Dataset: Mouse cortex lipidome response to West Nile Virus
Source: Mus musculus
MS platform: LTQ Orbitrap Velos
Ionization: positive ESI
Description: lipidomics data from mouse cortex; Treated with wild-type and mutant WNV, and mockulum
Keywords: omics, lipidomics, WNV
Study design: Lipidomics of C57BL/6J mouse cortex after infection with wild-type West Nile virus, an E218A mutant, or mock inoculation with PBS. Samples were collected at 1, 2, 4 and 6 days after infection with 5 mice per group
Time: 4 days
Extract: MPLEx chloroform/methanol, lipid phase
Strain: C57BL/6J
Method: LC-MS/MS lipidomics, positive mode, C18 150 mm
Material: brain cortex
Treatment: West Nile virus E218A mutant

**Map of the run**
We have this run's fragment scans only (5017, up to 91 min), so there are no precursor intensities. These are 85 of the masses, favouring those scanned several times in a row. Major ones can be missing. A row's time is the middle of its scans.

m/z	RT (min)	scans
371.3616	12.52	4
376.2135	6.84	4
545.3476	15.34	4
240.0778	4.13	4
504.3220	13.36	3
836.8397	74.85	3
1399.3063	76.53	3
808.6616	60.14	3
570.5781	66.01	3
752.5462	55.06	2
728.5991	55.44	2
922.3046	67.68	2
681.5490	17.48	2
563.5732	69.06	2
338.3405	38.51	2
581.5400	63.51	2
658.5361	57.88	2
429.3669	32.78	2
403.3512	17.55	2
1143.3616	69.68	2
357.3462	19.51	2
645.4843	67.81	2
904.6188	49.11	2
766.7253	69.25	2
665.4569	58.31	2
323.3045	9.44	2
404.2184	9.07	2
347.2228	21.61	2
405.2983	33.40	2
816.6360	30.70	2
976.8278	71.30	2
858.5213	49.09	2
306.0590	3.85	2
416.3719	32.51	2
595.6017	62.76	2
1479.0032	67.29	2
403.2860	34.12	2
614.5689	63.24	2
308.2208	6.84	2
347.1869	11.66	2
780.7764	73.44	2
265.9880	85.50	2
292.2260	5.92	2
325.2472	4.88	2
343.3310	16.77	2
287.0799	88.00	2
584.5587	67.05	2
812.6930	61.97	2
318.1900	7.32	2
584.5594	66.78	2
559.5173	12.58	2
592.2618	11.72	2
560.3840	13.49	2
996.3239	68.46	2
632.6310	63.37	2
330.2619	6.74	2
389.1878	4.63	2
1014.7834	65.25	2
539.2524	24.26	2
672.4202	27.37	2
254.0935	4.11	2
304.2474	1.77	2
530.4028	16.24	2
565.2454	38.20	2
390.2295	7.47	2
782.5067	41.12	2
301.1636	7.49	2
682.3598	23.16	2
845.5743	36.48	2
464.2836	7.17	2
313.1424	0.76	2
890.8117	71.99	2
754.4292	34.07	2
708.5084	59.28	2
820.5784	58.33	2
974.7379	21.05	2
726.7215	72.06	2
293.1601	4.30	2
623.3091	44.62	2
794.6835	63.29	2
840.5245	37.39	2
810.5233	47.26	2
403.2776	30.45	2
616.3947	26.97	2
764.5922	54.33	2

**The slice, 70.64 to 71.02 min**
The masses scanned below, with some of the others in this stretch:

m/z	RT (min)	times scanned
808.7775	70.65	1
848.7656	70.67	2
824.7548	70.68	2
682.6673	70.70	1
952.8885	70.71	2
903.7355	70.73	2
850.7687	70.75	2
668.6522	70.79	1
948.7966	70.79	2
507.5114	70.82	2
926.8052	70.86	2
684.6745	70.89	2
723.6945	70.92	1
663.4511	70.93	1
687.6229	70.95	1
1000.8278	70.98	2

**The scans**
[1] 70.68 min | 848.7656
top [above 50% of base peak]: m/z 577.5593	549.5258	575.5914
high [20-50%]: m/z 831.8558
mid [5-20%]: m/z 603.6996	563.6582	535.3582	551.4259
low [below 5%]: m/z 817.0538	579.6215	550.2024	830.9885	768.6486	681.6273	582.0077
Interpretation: Ion formula probably C53H102NO6+.

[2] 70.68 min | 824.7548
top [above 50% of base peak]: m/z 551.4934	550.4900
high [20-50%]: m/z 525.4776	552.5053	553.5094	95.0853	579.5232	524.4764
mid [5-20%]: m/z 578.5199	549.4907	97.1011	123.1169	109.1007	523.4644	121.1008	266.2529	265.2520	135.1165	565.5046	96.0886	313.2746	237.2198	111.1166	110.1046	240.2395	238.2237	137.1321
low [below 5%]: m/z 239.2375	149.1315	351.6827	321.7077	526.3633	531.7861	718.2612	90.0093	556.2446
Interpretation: Fragments with one fitting formula: 137.1321 C10H17+, 135.1165 C10H15+, 123.1169 C9H15+, 121.1008 C9H13+, 111.1166 C8H15+, 109.1007 C8H13+, 97.1011 C7H13+, 95.0853 C7H11+.

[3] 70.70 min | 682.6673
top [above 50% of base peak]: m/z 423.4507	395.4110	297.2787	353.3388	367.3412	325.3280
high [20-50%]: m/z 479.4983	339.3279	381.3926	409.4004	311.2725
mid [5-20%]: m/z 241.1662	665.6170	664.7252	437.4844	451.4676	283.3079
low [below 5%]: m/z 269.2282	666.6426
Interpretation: Ion formula probably C43H88NO4+.

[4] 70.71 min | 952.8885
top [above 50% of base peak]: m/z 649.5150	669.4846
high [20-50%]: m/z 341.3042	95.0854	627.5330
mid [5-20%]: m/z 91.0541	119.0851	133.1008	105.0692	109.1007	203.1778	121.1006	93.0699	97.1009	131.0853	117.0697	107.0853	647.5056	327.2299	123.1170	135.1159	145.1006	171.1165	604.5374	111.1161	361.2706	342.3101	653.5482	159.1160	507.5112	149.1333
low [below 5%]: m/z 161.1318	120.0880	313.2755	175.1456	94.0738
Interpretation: Fragments with one fitting formula: 171.1165 C13H15+, 159.1160 C12H15+, 145.1006 C11H13+, 135.1159 C10H15+, 133.1008 C10H13+, 131.0853 C10H11+, 123.1170 C9H15+, 121.1006 C9H13+, 119.0851 C9H11+, 117.0697 C9H9+, 111.1161 C8H15+, 109.1007 C8H13+, 107.0853 C8H11+, 105.0692 C8H9+, 97.1009 C7H13+, 95.0854 C7H11+, 93.0699 C7H9+, 91.0541 C7H7+.

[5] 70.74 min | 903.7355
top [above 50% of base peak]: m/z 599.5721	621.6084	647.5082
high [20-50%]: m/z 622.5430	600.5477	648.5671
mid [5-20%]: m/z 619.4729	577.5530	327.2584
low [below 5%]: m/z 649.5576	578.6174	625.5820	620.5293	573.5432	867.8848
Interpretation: Ion formula C57H100NaO6+; adduct and structure open. This scan alone may not settle the call.

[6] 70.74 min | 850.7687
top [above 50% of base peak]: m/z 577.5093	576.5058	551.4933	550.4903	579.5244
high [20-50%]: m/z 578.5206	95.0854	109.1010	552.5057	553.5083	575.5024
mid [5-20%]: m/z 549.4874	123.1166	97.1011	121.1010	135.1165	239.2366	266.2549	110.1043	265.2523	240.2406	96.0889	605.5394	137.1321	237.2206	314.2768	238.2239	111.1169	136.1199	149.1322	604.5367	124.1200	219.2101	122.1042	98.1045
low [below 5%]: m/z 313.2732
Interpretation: Ion formula probably C53H102NO6+. The selected precursor is its M+2 isotope peak.

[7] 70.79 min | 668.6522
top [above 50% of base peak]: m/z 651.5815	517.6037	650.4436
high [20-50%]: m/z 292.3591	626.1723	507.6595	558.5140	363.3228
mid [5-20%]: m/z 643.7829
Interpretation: Ion formula probably C42H86NO4+. This scan alone may not settle the call.

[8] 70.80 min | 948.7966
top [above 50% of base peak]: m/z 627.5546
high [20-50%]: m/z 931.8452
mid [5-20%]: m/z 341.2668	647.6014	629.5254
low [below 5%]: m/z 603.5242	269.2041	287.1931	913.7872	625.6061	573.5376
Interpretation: Ion C61H106NO6+, likely [M+NH4]+ of C61H102O6; structure open. Likely class: Glycerolipids.
Peak formulas, by exact mass:
m/z 647.6014 C45H77NO+•
m/z 629.5254 C44H69O2+
m/z 627.5546 C38H75O6+
m/z 341.2668 C20H37O4+

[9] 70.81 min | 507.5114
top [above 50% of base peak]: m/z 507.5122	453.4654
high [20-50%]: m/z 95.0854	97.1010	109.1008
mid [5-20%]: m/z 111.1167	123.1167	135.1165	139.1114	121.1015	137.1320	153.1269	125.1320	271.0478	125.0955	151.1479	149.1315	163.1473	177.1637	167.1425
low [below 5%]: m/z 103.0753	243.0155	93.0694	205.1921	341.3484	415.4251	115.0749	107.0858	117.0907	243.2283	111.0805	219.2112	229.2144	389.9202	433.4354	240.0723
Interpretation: Ion formula probably C34H67O2+.
Peak formulas, by exact mass:
m/z 507.5122 C34H67O2+ (precursor)
m/z 453.4654 C30H61O2+
m/z 219.2112 C16H27+
m/z 177.1637 C13H21+
m/z 167.1425 C11H19O+
m/z 163.1473 C12H19+
m/z 153.1269 C10H17O+
m/z 151.1479 C11H19+
m/z 149.1315 C11H17+
m/z 139.1114 C9H15O+
m/z 137.1320 C10H17+
m/z 135.1165 C10H15+
m/z 125.1320 C9H17+
m/z 125.0955 C8H13O+
m/z 123.1167 C9H15+
m/z 121.1015 C9H13+
m/z 117.0907 C6H13O2+
m/z 115.0749 C6H11O2+
m/z 111.1167 C8H15+
m/z 111.0805 C7H11O+
m/z 109.1008 C8H13+
m/z 107.0858 C8H11+
m/z 103.0753 C5H11O2+
m/z 97.1010 C7H13+
m/z 95.0854 C7H11+
m/z 93.0694 C7H9+

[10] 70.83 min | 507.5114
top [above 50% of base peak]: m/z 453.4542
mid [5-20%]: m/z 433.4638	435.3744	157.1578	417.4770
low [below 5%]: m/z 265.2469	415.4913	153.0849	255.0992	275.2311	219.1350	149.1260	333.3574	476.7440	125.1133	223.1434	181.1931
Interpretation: Ion formula probably C34H67O2+. This scan alone may not settle the call. Some main peaks are unassigned, so the spectrum may be mixed.

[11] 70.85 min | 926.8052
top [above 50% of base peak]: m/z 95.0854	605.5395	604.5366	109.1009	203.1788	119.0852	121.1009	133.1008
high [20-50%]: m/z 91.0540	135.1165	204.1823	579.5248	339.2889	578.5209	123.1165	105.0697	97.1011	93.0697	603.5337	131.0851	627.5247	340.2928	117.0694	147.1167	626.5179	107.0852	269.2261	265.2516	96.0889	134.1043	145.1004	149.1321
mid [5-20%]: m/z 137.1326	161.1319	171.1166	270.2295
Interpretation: Ion formula probably C59H106NO6+. The selected precursor is its M+2 isotope peak.

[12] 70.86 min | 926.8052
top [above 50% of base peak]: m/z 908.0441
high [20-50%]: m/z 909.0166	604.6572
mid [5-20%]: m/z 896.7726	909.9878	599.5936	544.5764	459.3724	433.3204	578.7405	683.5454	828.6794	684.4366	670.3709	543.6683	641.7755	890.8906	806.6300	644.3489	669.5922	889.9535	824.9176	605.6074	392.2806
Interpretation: Ion formula probably C59H106NO6+. The selected precursor is its M+2 isotope peak.

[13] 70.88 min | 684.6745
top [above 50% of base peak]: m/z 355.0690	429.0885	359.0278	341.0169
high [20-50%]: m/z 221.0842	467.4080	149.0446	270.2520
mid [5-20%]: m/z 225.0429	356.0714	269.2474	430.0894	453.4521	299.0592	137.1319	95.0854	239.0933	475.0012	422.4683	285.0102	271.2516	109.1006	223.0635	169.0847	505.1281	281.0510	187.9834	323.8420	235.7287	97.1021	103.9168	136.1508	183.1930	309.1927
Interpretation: Likely siloxane background ion.

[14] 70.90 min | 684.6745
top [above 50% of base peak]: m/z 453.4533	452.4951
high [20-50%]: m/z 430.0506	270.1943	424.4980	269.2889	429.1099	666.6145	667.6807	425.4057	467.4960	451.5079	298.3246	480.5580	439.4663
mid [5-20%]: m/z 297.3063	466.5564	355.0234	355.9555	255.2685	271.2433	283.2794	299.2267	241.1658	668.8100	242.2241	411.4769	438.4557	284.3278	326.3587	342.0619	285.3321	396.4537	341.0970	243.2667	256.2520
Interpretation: Likely siloxane background ion. This scan alone may not settle the call.

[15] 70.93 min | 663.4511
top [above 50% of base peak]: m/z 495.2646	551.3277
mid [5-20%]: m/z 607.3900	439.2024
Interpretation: Likely Tris(2,4-di-tert-butylphenyl)phosphate, CC(C)(C)c1ccc(OP(=O)(Oc2ccc(C(C)(C)C)cc2C(C)(C)C)Oc2ccc(C(C)(C)C)cc2C(C)(C)C)c(C(C)(C)C)c1 (C42H63O4P, [M+H]+). Likely class: Organic phosphoric acids and derivatives.
Chance of each structure for C42H63O4P [M+H]+:
Tris(2,4-di-tert-butylphenyl)phosphate, CC(C)(C)c1ccc(OP(=O)(Oc2ccc(C(C)(C)C)cc2C(C)(C)C)Oc2ccc(C(C)(C)C)cc2C(C)(C)C)c(C(C)(C)C)c1 0.80
tris(3,5-ditert-butylphenyl) phosphate, CC(C)(C)c1cc(OP(=O)(Oc2cc(C(C)(C)C)cc(C(C)(C)C)c2)Oc2cc(C(C)(C)C)cc(C(C)(C)C)c2)cc(C(C)(C)C)c1 0.04
other 0.16
Peak formulas, by exact mass:
m/z 607.3900 C38H56O4P+
m/z 551.3277 C34H48O4P+
m/z 495.2646 C30H40O4P+
m/z 439.2024 C26H32O4P+

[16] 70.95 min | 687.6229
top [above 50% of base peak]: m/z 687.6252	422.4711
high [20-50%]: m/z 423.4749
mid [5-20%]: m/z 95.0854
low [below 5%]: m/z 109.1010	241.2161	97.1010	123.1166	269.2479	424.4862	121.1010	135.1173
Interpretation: Ion formula probably C43H84NaO4+. This ion alone may not settle the call.

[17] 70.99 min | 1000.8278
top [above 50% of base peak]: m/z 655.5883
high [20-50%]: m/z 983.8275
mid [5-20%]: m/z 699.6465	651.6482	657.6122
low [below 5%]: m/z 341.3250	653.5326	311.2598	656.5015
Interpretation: Ion formula probably C65H110NO6+. This scan alone may not settle the call.
Peak formulas, by exact mass:
m/z 983.8275 C65H109NO5+•
m/z 699.6465 C43H87O6+

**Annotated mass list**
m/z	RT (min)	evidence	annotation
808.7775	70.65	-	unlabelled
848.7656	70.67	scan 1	tentatively C53H102NO6+
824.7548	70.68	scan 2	unlabelled
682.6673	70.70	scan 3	tentatively C43H88NO4+
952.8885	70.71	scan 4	unlabelled
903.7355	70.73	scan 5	probably C57H100NaO6+
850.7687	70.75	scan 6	perhaps an isotope peak of C53H102NO6+
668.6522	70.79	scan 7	tentatively C42H86NO4+
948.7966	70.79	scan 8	probably C61H102O6 [M+NH4]+
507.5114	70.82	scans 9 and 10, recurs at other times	tentatively C34H67O2+ (perhaps background, or a peak's tail)
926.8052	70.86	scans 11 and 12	perhaps an isotope peak of C59H106NO6+
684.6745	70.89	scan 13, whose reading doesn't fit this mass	unlabelled
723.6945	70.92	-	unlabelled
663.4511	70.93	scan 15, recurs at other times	likely Tris(2,4-di-tert-butylphenyl)phosphate, C42H63O4P [M+H]+, usually a lab contaminant (perhaps background, or a peak's tail)
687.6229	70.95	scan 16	tentatively C43H84NaO4+
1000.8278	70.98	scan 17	tentatively C65H110NO6+